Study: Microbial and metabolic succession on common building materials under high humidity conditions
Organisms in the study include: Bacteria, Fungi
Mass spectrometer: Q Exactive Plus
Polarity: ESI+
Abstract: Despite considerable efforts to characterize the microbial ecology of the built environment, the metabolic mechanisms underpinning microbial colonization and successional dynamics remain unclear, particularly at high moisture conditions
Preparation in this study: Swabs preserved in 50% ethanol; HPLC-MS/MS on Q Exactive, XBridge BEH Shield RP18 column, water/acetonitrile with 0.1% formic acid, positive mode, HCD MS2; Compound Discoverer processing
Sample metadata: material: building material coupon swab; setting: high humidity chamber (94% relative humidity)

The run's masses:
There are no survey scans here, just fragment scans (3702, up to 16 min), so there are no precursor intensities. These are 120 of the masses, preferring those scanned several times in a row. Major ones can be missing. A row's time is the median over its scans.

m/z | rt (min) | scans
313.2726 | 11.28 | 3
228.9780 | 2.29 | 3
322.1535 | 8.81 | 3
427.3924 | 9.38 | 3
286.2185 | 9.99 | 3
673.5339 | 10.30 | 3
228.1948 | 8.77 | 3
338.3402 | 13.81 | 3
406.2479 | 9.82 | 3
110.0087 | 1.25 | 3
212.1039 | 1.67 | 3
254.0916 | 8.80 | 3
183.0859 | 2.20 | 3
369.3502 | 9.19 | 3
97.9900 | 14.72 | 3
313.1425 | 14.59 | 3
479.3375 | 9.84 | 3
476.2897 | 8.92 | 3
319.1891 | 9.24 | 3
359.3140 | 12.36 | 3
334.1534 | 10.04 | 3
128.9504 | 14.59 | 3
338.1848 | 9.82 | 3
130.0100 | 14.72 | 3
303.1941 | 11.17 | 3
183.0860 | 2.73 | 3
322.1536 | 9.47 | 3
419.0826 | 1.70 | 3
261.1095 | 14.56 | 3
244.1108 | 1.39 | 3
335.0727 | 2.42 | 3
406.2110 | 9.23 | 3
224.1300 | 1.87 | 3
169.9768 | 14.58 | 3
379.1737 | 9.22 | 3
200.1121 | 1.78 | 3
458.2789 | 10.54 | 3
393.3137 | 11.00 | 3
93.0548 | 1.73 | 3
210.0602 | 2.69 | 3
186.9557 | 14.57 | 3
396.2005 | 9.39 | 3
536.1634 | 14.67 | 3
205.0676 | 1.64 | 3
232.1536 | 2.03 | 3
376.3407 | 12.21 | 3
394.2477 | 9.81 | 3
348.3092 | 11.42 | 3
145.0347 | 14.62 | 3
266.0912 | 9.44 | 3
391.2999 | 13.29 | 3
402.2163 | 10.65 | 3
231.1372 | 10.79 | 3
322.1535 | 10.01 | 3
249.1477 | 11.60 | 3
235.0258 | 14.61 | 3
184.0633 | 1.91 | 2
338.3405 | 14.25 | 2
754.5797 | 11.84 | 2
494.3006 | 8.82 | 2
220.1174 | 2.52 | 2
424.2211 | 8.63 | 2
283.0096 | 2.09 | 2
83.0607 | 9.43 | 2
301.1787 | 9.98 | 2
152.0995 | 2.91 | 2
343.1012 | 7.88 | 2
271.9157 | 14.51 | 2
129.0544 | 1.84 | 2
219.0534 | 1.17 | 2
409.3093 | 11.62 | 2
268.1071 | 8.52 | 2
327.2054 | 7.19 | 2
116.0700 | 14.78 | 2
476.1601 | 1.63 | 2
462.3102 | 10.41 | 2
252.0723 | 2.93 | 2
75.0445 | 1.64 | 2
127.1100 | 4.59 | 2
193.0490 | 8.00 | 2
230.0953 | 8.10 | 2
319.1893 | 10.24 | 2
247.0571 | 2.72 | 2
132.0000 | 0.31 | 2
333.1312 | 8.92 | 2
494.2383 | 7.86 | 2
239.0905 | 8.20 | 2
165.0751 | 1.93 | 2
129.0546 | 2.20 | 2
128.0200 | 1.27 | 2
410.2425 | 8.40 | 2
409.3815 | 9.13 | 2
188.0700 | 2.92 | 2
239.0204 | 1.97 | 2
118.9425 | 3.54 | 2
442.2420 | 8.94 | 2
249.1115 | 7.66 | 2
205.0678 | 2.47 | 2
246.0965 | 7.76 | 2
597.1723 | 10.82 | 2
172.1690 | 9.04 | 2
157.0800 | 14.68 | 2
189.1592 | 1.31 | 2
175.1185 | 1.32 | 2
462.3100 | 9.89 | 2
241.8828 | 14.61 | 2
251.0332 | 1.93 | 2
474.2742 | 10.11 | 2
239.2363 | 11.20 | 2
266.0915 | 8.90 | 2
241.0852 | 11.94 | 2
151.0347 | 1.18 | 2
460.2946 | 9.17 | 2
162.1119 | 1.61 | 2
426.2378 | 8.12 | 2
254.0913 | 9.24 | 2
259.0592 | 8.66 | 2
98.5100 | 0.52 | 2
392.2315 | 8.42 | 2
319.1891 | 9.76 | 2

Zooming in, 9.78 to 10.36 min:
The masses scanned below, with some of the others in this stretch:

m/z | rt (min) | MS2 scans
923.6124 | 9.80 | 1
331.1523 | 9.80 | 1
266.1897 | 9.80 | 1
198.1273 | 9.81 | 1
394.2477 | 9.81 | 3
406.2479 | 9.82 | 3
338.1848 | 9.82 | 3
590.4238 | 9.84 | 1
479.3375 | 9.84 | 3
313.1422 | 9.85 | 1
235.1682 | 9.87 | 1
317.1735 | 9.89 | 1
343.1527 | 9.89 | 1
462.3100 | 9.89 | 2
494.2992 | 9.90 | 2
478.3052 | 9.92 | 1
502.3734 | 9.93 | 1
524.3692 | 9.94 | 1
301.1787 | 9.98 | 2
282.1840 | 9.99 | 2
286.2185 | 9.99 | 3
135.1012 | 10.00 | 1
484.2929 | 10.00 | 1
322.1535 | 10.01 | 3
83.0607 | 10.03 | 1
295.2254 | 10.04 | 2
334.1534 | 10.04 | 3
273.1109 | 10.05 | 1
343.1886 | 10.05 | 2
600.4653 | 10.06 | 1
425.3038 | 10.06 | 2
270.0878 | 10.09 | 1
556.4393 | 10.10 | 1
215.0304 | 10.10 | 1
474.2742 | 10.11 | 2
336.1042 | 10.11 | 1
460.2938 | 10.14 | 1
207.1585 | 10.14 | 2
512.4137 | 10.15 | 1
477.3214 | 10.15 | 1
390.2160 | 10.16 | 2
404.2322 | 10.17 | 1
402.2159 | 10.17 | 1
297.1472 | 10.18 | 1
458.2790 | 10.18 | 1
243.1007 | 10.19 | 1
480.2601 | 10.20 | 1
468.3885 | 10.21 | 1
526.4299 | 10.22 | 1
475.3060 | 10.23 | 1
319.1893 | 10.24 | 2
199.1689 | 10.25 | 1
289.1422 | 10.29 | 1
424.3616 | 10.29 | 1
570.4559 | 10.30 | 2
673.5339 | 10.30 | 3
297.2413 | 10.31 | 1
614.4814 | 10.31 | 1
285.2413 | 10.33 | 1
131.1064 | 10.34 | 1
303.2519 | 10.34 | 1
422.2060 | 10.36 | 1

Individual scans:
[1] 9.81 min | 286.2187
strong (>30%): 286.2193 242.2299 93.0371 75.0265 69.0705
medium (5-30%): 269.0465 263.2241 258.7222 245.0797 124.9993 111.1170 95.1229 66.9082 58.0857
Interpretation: Losses from the precursor: CO2 to 242.2299. Small ions: 111.1170 C8H15+, 69.0705 C5H9+. No confident formula. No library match.

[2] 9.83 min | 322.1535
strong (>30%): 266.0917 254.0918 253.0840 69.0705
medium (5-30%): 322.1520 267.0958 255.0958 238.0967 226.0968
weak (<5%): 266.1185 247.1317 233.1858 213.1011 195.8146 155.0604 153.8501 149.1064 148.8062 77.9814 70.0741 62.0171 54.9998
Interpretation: [M+H]+ of C19H19N3O2; best candidate, uncertain: C=CC(C)(C)c1[nH]c2ccccc2c1C=c1nc(O)c(=C)[nH]c1=O. (p = 0.69).
Annotated peaks: m/z 69.0705 C5H9+ | m/z 155.0604 C10H7N2+ | m/z 226.0968 C13H12N3O+ | m/z 238.0967 C14H12N3O+ | m/z 253.0840 C14H11N3O2+• | m/z 254.0918 C14H12N3O2+ | m/z 266.0917 C15H12N3O2+ | m/z 322.1520 C19H20N3O2+ (precursor)
Candidates for C19H19N3O2 [M+H]+, with the chance of each: C=CC(C)(C)c1[nH]c2ccccc2c1C=c1nc(O)c(=C)[nH]c1=O (0.69) | none of these (0.31)

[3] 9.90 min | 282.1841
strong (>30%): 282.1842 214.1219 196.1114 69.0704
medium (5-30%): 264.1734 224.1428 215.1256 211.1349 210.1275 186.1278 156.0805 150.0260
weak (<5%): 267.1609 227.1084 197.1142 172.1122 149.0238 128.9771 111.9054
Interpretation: The ion is C19H24NO+. (p = 0.99).
Annotated peaks: m/z 69.0704 C5H9+ | m/z 156.0805 C11H10N+ | m/z 186.1278 C13H16N+ | m/z 196.1114 C14H14N+ | m/z 210.1275 C15H16N+ | m/z 214.1219 C14H16NO+ | m/z 224.1428 C16H18N+ | m/z 264.1734 C19H22N+ | m/z 282.1842 C19H24NO+ (precursor)

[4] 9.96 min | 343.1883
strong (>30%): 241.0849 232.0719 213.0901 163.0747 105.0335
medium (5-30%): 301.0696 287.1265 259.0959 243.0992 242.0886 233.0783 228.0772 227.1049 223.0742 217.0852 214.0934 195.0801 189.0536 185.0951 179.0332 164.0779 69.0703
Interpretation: C21H27O4+; most likely C21H26O4 as [M+H]+. No structure assigned. (p = 0.85).
Annotated peaks: m/z 69.0703 C5H9+ | m/z 105.0335 C7H5O+ | m/z 163.0747 C10H11O2+ | m/z 179.0332 C9H7O4+ | m/z 185.0951 C13H13O+ | m/z 189.0536 C11H9O3+ | m/z 195.0801 C14H11O+ | m/z 213.0901 C14H13O2+ | m/z 217.0852 C13H13O3+ | m/z 232.0719 C13H12O4+• | m/z 241.0849 C15H13O3+ | m/z 259.0959 C15H15O4+ | m/z 287.1265 C17H19O4+

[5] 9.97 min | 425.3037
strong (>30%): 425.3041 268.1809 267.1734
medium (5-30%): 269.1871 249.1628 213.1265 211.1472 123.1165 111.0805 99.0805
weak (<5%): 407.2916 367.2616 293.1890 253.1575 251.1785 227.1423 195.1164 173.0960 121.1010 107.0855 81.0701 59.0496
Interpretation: The ion is C28H41O3+. (p = 0.94). Class: Steroids and steroid derivatives.
Annotated peaks: m/z 59.0496 C3H7O+ | m/z 81.0701 C6H9+ | m/z 99.0805 C6H11O+ | m/z 111.0805 C7H11O+ | m/z 121.1010 C9H13+ | m/z 123.1165 C9H15+ | m/z 173.0960 C12H13O+ | m/z 195.1164 C15H15+ | m/z 211.1472 C16H19+ | m/z 213.1265 C15H17O+ | m/z 227.1423 C16H19O+ | m/z 249.1628 C19H21+ | m/z 253.1575 C18H21O+ | m/z 267.1734 C19H23O+ | m/z 268.1809 C19H24O+• | m/z 425.3041 C28H41O3+ (precursor)

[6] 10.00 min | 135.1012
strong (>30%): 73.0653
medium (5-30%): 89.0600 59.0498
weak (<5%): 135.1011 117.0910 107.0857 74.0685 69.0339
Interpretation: The ion is C6H15O3+. (p = 1.00). Class: Organooxygen compounds.
Annotated peaks: m/z 59.0498 C3H7O+ | m/z 73.0653 C4H9O+ | m/z 89.0600 C4H9O2+ | m/z 135.1011 C6H15O3+ (precursor)

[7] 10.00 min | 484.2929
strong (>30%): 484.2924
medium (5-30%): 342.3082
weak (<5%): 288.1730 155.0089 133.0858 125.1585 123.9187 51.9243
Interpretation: The ion is C29H39N3NaO2+. Another ion of the same compound would help confirm this.

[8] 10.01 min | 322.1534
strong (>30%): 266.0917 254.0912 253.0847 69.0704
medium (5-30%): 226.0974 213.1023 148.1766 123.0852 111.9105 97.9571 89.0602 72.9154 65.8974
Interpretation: The ion is C19H20N3O2+. (p = 1.00). Class: Indoles and derivatives.
Annotated peaks: m/z 69.0704 C5H9+ | m/z 213.1023 C13H13N2O+ | m/z 226.0974 C13H12N3O+ | m/z 253.0847 C14H11N3O2+• | m/z 254.0912 C14H12N3O2+ | m/z 266.0917 C15H12N3O2+

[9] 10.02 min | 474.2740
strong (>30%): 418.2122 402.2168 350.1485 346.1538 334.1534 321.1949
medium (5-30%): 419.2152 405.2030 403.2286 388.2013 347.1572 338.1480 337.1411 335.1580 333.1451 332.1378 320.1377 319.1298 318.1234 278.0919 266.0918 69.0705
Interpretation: C29H36N3O3+; most likely C29H35N3O3 as [M+H]+. No structure assigned. (p = 0.94).
Annotated peaks: m/z 69.0705 C5H9+ | m/z 266.0918 C15H12N3O2+ | m/z 278.0919 C16H12N3O2+ | m/z 318.1234 C19H16N3O2+ | m/z 320.1377 C19H18N3O2+ | m/z 321.1949 C21H25N2O+ | m/z 332.1378 C20H18N3O2+ | m/z 333.1451 C20H19N3O2+• | m/z 334.1534 C20H20N3O2+ | m/z 338.1480 C19H20N3O3+ | m/z 346.1538 C21H20N3O2+ | m/z 350.1485 C20H20N3O3+ | m/z 388.2013 C24H26N3O2+ | m/z 402.2168 C25H28N3O2+ | m/z 403.2286 C27H31O3+ | m/z 405.2030 C24H27N3O3+• | m/z 418.2122 C25H28N3O3+

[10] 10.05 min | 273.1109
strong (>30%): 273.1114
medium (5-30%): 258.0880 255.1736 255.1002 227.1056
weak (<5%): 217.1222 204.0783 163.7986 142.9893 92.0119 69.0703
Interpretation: The ion is C16H17O4+. (p = 0.97).
Annotated peaks: m/z 69.0703 C5H9+ | m/z 204.0783 C12H12O3+• | m/z 217.1222 C14H17O2+ | m/z 227.1056 C15H15O2+ | m/z 255.1002 C16H15O3+ | m/z 258.0880 C15H14O4+• | m/z 273.1114 C16H17O4+ (precursor)
Candidates for C16H16O4 [M+H]+, with the chance of each: 2-hydroxy-1,2-bis(4-methoxyphenyl)ethanone, COc1ccc(C(=O)C(O)c2ccc(OC)cc2)cc1 (0.14) | Trypethelone, Cc1cc(O)cc2c1C1=C(C(=O)C2=O)C(C)(C)C(C)O1 (0.09) | COc1ccc2c(c1)C(=O)C1=C(CCC(C)C1O)C2=O (0.09) | COc1ccc2c(c1)C(=O)C1=C(C2=O)C(C)(C)C(C)O1 (0.04) | none of these (0.64)

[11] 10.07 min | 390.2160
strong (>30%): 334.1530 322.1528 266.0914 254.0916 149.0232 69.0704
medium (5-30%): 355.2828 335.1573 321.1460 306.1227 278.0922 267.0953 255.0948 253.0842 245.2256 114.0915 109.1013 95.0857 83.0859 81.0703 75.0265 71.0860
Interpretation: C24H28N3O2+; most likely C24H27N3O2 as [M+H]+. No structure assigned. (p = 0.99).
Annotated peaks: m/z 69.0704 C5H9+ | m/z 71.0860 C5H11+ | m/z 81.0703 C6H9+ | m/z 83.0859 C6H11+ | m/z 95.0857 C7H11+ | m/z 109.1013 C8H13+ | m/z 114.0915 C6H12NO+ | m/z 253.0842 C14H11N3O2+• | m/z 254.0916 C14H12N3O2+ | m/z 266.0914 C15H12N3O2+ | m/z 278.0922 C16H12N3O2+ | m/z 306.1227 C18H16N3O2+ | m/z 321.1460 C19H19N3O2+• | m/z 334.1530 C20H20N3O2+

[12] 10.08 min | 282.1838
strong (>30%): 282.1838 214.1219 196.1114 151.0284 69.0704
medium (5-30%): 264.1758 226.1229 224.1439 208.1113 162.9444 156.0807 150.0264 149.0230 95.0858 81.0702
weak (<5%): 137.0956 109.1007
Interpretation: C19H24NO+; most likely C19H23NO as [M+H]+. No structure assigned. (p = 0.95).
Annotated peaks: m/z 69.0704 C5H9+ | m/z 81.0702 C6H9+ | m/z 95.0858 C7H11+ | m/z 109.1007 C8H13+ | m/z 137.0956 C9H13O+ | m/z 156.0807 C11H10N+ | m/z 196.1114 C14H14N+ | m/z 208.1113 C15H14N+ | m/z 214.1219 C14H16NO+ | m/z 224.1439 C16H18N+ | m/z 226.1229 C15H16NO+ | m/z 264.1758 C19H22N+ | m/z 282.1838 C19H24NO+ (precursor)
Candidates for C19H23NO [M+H]+, with the chance of each: C=CC(C)(C)c1[nH]c2cc(CC=C(C)C)ccc2c1C=O (0.24) | C=CC(C)(C)c1[nH]c2ccc(CC=C(C)C)cc2c1C=O (0.22) | CC(C)=CCC(C)(C=C(C)C=O)c1ccc(C)c(C#N)c1 (0.04) | none of these (0.50)

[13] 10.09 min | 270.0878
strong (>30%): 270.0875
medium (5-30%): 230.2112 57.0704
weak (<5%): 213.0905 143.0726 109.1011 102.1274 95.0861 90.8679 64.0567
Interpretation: Small ions: 109.1011 C8H13+, 95.0861 C7H11+, 57.0704 C4H9+. No confident formula. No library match.

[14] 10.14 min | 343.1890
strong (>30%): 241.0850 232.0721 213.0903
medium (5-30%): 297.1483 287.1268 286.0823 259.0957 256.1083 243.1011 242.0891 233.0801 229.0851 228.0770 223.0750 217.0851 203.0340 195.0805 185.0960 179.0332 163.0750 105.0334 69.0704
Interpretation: C21H27O4+; most likely C21H26O4 as [M+H]+. No structure assigned. (p = 0.93).
Annotated peaks: m/z 69.0704 C5H9+ | m/z 105.0334 C7H5O+ | m/z 163.0750 C10H11O2+ | m/z 179.0332 C9H7O4+ | m/z 185.0960 C13H13O+ | m/z 195.0805 C14H11O+ | m/z 203.0340 C11H7O4+ | m/z 213.0903 C14H13O2+ | m/z 217.0851 C13H13O3+ | m/z 229.0851 C14H13O3+ | m/z 232.0721 C13H12O4+• | m/z 233.0801 C13H13O4+ | m/z 241.0850 C15H13O3+ | m/z 243.1011 C15H15O3+ | m/z 259.0957 C15H15O4+ | m/z 287.1268 C17H19O4+ | m/z 297.1483 C19H21O3+

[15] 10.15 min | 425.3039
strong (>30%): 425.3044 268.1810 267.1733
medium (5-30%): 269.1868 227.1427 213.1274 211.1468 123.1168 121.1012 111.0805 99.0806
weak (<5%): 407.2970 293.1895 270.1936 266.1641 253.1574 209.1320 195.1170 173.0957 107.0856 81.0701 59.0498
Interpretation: The ion is C28H41O3+. (p = 0.94).
Annotated peaks: m/z 99.0806 C6H11O+ | m/z 111.0805 C7H11O+ | m/z 121.1012 C9H13+ | m/z 123.1168 C9H15+ | m/z 211.1468 C16H19+ | m/z 213.1274 C15H17O+ | m/z 227.1427 C16H19O+ | m/z 267.1733 C19H23O+ | m/z 268.1810 C19H24O+• | m/z 425.3044 C28H41O3+ (precursor)

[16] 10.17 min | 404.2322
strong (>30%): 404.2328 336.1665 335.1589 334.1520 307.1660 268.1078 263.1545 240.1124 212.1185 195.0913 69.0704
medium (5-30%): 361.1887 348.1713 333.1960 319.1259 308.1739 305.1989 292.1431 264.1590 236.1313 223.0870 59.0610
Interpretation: C25H30N3O2+; most likely C25H29N3O2 as [M+H]+. No structure assigned. (p = 0.96).
Annotated peaks: m/z 59.0610 C2H7N2+ | m/z 69.0704 C5H9+ | m/z 195.0913 C13H11N2+ | m/z 212.1185 C13H14N3+ | m/z 223.0870 C14H11N2O+ | m/z 236.1313 C16H16N2+• | m/z 240.1124 C14H14N3O+ | m/z 263.1545 C18H19N2+ | m/z 268.1078 C15H14N3O2+ | m/z 292.1431 C18H18N3O+ | m/z 307.1660 C19H21N3O+• | m/z 308.1739 C19H22N3O+ | m/z 333.1960 C22H25N2O+ | m/z 348.1713 C21H22N3O2+ | m/z 361.1887 C23H25N2O2+ | m/z 404.2328 C25H30N3O2+ (precursor)

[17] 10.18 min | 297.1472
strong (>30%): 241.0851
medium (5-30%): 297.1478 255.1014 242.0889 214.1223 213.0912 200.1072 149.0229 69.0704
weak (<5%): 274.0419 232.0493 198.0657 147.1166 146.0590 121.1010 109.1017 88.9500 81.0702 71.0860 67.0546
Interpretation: C19H21O3+; most likely C19H20O3 as [M+H]+. No structure assigned. (p = 0.92).
Annotated peaks: m/z 69.0704 C5H9+ | m/z 149.0229 C8H5O3+ | m/z 213.0912 C14H13O2+ | m/z 241.0851 C15H13O3+ | m/z 255.1014 C16H15O3+ | m/z 297.1478 C19H21O3+ (precursor)

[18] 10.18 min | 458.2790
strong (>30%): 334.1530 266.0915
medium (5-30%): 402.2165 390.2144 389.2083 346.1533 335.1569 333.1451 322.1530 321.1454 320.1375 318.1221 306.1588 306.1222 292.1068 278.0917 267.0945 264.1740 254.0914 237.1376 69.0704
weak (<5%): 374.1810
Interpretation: C29H36N3O2+; most likely C29H35N3O2 as [M+H]+. No structure assigned. (p = 0.99). Class: Indoles and derivatives.
Annotated peaks: m/z 69.0704 C5H9+ | m/z 237.1376 C16H17N2+ | m/z 254.0914 C14H12N3O2+ | m/z 264.1740 C19H22N+ | m/z 266.0915 C15H12N3O2+ | m/z 278.0917 C16H12N3O2+ | m/z 292.1068 C17H14N3O2+ | m/z 306.1222 C18H16N3O2+ | m/z 306.1588 C19H20N3O+ | m/z 318.1221 C19H16N3O2+ | m/z 320.1375 C19H18N3O2+ | m/z 321.1454 C19H19N3O2+• | m/z 322.1530 C19H20N3O2+ | m/z 333.1451 C20H19N3O2+• | m/z 334.1530 C20H20N3O2+ | m/z 346.1533 C21H20N3O2+ | m/z 389.2083 C24H27N3O2+• | m/z 402.2165 C25H28N3O2+
Candidates for C29H35N3O2 [M+H]+, with the chance of each: C=CC(C)(C)c1[nH]c2c(CC=C(C)C)cc(CC=C(C)C)cc2c1C=c1nc(O)c(=C)[nH]c1=O (0.09) | C=CC(C)(C)c1[nH]c2ccc(CC=C(C)C)c(CC=C(C)C)c2c1C=c1nc(O)c(=C)[nH]c1=O (0.03) | none of these (0.88)

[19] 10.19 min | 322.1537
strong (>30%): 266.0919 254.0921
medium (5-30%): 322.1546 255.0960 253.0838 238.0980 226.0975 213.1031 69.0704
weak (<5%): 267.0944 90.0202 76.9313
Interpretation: The ion is C19H20N3O2+. (p = 1.00).
Annotated peaks: m/z 69.0704 C5H9+ | m/z 213.1031 C13H13N2O+ | m/z 226.0975 C13H12N3O+ | m/z 238.0980 C14H12N3O+ | m/z 254.0921 C14H12N3O2+ | m/z 266.0919 C15H12N3O2+ | m/z 322.1546 C19H20N3O2+ (precursor)

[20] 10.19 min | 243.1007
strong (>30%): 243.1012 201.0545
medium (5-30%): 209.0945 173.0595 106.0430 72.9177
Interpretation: The ion is C15H15O3+. (p = 0.97).
Annotated peaks: m/z 173.0595 C11H9O2+ | m/z 201.0545 C12H9O3+ | m/z 243.1012 C15H15O3+ (precursor)
Candidates for C15H14O3 [M+H]+, with the chance of each: Salpriolactone, Cc1ccc2cc(C(C)C)c(O)c3c2c1C(=O)O3 (0.36) | 2-methyl-7-phenyl-3,4-dihydro-2H-pyrano[3,2-c]pyran-5-one, CC1CCc2c(cc(-c3ccccc3)oc2=O)O1 (0.08) | 2-phenyl-5-propan-2-yloxycyclohexa-2,5-diene-1,4-dione, CC(C)OC1=CC(=O)C(c2ccccc2)=CC1=O (0.05) | none of these (0.51)

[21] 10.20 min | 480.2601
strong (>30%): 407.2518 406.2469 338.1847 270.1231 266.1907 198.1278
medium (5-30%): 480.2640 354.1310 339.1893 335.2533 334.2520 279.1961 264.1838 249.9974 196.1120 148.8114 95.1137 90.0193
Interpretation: Elutes with scan 18, and together they fit one molecule, C29H35N3O2, as [M+H]+ there and [M+Na]+ here. The ion is then C29H35N3NaO2+.
Annotated peaks: m/z 196.1120 C14H14N+ | m/z 198.1278 C14H16N+ | m/z 266.1907 C19H24N+ | m/z 270.1231 C15H16N3O2+ | m/z 480.2640 C29H35N3NaO2+ (precursor)

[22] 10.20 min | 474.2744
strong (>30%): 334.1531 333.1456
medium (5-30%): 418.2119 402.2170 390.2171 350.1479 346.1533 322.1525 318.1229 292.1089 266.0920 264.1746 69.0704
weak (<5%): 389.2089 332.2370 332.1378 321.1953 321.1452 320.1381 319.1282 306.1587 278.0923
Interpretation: C29H36N3O3+; most likely C29H35N3O3 as [M+H]+. No structure assigned. (p = 0.90).
Annotated peaks: m/z 69.0704 C5H9+ | m/z 264.1746 C19H22N+ | m/z 266.0920 C15H12N3O2+ | m/z 292.1089 C17H14N3O2+ | m/z 306.1587 C19H20N3O+ | m/z 318.1229 C19H16N3O2+ | m/z 332.1378 C20H18N3O2+ | m/z 333.1456 C20H19N3O2+• | m/z 334.1531 C20H20N3O2+ | m/z 346.1533 C21H20N3O2+ | m/z 350.1479 C20H20N3O3+ | m/z 390.2171 C24H28N3O2+ | m/z 402.2170 C25H28N3O2+ | m/z 418.2119 C25H28N3O3+

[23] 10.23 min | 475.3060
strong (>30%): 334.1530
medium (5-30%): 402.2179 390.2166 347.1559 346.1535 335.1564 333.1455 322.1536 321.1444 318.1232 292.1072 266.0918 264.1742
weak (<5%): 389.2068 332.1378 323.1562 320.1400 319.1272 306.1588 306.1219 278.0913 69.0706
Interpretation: Comes out with scan 18, and the two masses fit one molecule, C29H35N3O2, as [M+H]+ there and [M+NH4]+ here. That would make the ion C29H39N4O2+.
Annotated peaks: m/z 69.0706 C5H9+ | m/z 264.1742 C19H22N+ | m/z 266.0918 C15H12N3O2+ | m/z 292.1072 C17H14N3O2+ | m/z 306.1588 C19H20N3O+ | m/z 318.1232 C19H16N3O2+ | m/z 322.1536 C19H20N3O2+ | m/z 332.1378 C20H18N3O2+ | m/z 333.1455 C20H19N3O2+• | m/z 334.1530 C20H20N3O2+ | m/z 346.1535 C21H20N3O2+ | m/z 390.2166 C24H28N3O2+ | m/z 402.2179 C25H28N3O2+

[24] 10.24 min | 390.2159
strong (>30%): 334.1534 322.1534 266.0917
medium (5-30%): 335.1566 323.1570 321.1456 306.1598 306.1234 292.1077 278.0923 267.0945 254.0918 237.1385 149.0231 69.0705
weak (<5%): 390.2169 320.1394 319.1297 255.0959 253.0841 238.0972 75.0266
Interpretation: C24H28N3O2+; most likely C24H27N3O2 as [M+H]+. No structure assigned. (p = 0.97).
Annotated peaks: m/z 69.0705 C5H9+ | m/z 237.1385 C16H17N2+ | m/z 254.0918 C14H12N3O2+ | m/z 266.0917 C15H12N3O2+ | m/z 278.0923 C16H12N3O2+ | m/z 292.1077 C17H14N3O2+ | m/z 306.1234 C18H16N3O2+ | m/z 306.1598 C19H20N3O+ | m/z 321.1456 C19H19N3O2+• | m/z 322.1534 C19H20N3O2+ | m/z 334.1534 C20H20N3O2+ | m/z 390.2169 C24H28N3O2+ (precursor)
Candidates for C24H27N3O2 [M+H]+, with the chance of each: C=CC(C)(C)c1[nH]c2ccc(CC=C(C)C)cc2c1C=c1nc(O)c(=C)[nH]c1=O (0.08) | C=CC(C)(C)c1[nH]c2c(CC=C(C)C)cccc2c1C=c1nc(O)c(=C)[nH]c1=O (0.06) | C=CC(C)(C)c1[nH]c2cc(CC=C(C)C)ccc2c1C=c1nc(O)c(=C)nc1O (0.06) | none of these (0.80)

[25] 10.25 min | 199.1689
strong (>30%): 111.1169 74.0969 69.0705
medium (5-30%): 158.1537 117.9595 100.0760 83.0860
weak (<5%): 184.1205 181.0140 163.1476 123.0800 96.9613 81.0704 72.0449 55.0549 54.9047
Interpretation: C12H23O2+; most likely C12H22O2 as [M+H]+. No structure assigned. (p = 0.97).
Annotated peaks: m/z 55.0549 C4H7+ | m/z 69.0705 C5H9+ | m/z 83.0860 C6H11+ | m/z 111.1169 C8H15+ | m/z 163.1476 C12H19+

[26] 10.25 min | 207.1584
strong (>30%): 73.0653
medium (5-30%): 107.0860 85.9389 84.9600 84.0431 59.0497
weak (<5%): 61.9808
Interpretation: C10H23O4+; most likely C10H22O4 as [M+H]+. No structure assigned. (p = 0.98).
Annotated peaks: m/z 59.0497 C3H7O+ | m/z 73.0653 C4H9O+ | m/z 107.0860 C8H11+
Candidates for C10H22O4 [M+H]+, with the chance of each: COCC(C)OCC(C)OCC(C)O (0.44) | 2-[2-(2-methoxypropoxy)propoxy]propan-1-ol, COC(C)COC(C)COC(C)CO (0.04) | none of these (0.52)

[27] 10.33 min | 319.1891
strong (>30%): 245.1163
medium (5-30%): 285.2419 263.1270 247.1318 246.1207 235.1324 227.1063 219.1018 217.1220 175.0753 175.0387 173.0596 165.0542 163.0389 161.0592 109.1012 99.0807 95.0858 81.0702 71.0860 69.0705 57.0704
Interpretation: The ion is C19H27O4+. (p = 1.00).
Annotated peaks: m/z 57.0704 C4H9+ | m/z 69.0705 C5H9+ | m/z 71.0860 C5H11+ | m/z 81.0702 C6H9+ | m/z 95.0858 C7H11+ | m/z 99.0807 C6H11O+ | m/z 109.1012 C8H13+ | m/z 161.0592 C10H9O2+ | m/z 163.0389 C9H7O3+ | m/z 165.0542 C9H9O3+ | m/z 173.0596 C11H9O2+ | m/z 175.0387 C10H7O3+ | m/z 175.0753 C11H11O2+ | m/z 217.1220 C14H17O2+ | m/z 219.1018 C13H15O3+ | m/z 235.1324 C14H19O3+ | m/z 245.1163 C15H17O3+ | m/z 247.1318 C15H19O3+ | m/z 263.1270 C15H19O4+

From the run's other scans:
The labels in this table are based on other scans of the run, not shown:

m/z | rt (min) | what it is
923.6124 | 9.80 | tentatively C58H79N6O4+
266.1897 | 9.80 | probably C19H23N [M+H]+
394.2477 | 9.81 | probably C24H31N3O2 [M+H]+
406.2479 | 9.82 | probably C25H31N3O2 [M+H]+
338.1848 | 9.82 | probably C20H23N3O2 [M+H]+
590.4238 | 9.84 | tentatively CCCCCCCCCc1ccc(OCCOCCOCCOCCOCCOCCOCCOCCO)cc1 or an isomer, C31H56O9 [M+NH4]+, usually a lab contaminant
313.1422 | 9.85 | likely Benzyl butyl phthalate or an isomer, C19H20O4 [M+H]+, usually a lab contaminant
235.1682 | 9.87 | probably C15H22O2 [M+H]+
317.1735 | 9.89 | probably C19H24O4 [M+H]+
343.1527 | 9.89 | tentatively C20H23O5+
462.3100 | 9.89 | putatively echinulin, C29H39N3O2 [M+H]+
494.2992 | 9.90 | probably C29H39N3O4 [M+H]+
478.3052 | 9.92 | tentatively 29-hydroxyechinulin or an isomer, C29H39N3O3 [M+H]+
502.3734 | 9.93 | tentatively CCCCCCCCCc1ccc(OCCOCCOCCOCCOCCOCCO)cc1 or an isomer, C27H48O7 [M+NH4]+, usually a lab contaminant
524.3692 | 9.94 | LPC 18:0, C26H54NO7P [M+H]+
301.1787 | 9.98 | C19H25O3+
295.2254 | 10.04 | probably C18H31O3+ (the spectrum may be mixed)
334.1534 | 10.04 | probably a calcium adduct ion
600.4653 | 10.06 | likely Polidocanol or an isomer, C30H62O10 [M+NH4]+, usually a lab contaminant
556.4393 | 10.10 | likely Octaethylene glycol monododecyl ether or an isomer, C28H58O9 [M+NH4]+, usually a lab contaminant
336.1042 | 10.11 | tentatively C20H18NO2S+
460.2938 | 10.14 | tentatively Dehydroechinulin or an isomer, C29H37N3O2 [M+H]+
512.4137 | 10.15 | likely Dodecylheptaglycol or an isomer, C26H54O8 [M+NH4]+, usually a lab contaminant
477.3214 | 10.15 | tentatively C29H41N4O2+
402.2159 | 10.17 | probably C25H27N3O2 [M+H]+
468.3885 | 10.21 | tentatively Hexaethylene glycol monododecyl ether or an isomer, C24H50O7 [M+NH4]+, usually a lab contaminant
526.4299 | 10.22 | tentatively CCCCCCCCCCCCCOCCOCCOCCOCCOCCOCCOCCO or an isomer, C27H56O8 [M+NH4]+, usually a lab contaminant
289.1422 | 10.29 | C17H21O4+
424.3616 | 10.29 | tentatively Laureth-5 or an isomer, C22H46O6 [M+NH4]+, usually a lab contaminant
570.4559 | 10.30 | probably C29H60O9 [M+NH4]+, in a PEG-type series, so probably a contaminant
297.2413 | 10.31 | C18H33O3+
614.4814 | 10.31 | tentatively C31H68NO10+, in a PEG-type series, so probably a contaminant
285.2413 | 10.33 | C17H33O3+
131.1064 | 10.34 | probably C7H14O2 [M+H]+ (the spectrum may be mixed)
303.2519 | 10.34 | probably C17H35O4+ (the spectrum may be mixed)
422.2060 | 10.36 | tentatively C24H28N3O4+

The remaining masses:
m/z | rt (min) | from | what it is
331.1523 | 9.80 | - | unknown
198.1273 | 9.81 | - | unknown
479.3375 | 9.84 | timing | probably [M+NH4]+ of the molecule that gives 462.3100 (putatively echinulin)
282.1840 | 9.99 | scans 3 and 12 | probably C19H23NO [M+H]+
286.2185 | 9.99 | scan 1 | unknown
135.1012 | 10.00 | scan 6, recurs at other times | C6H15O3+ (perhaps background, or a peak's tail)
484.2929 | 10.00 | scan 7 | probably C29H39N3NaO2+
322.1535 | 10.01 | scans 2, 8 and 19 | tentatively C=CC(C)(C)c1[nH]c2ccccc2c1C=c1nc(O)c(=C)[nH]c1=O, C19H19N3O2 [M+H]+
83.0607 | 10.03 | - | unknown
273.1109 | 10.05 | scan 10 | C16H17O4+
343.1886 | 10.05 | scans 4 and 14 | probably C21H26O4 [M+H]+
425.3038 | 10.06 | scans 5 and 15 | C28H41O3+
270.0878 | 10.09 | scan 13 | unknown
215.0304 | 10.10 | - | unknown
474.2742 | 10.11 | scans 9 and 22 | probably C29H35N3O3 [M+H]+
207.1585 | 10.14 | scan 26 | probably C10H22O4 [M+H]+
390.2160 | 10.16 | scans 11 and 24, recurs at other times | probably C24H27N3O2 [M+H]+ (perhaps background, or a peak's tail)
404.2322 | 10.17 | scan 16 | probably C25H29N3O2 [M+H]+
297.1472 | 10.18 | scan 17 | probably C19H20O3 [M+H]+
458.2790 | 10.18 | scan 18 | probably C29H35N3O2 [M+H]+
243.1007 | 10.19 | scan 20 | C15H15O3+
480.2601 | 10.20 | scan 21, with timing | probably [M+Na]+ of the molecule that gives 458.2790 (C29H35N3O2)
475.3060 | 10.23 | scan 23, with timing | probably [M+NH4]+ of the molecule that gives 458.2790 (C29H35N3O2)
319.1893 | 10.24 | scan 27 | C19H27O4+
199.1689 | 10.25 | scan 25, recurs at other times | probably C12H22O2 [M+H]+ (perhaps background, or a peak's tail)
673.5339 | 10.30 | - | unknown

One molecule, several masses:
- At 9.89 min, 2 masses probably come from one molecule, putatively echinulin (C29H39N3O2): 462.3100 [M+H]+ and 479.3375 [M+NH4]+.
- At 10.18 min, 3 masses probably come from one molecule, C29H35N3O2: 458.2790 [M+H]+, 480.2601 [M+Na]+ and 475.3060 [M+NH4]+.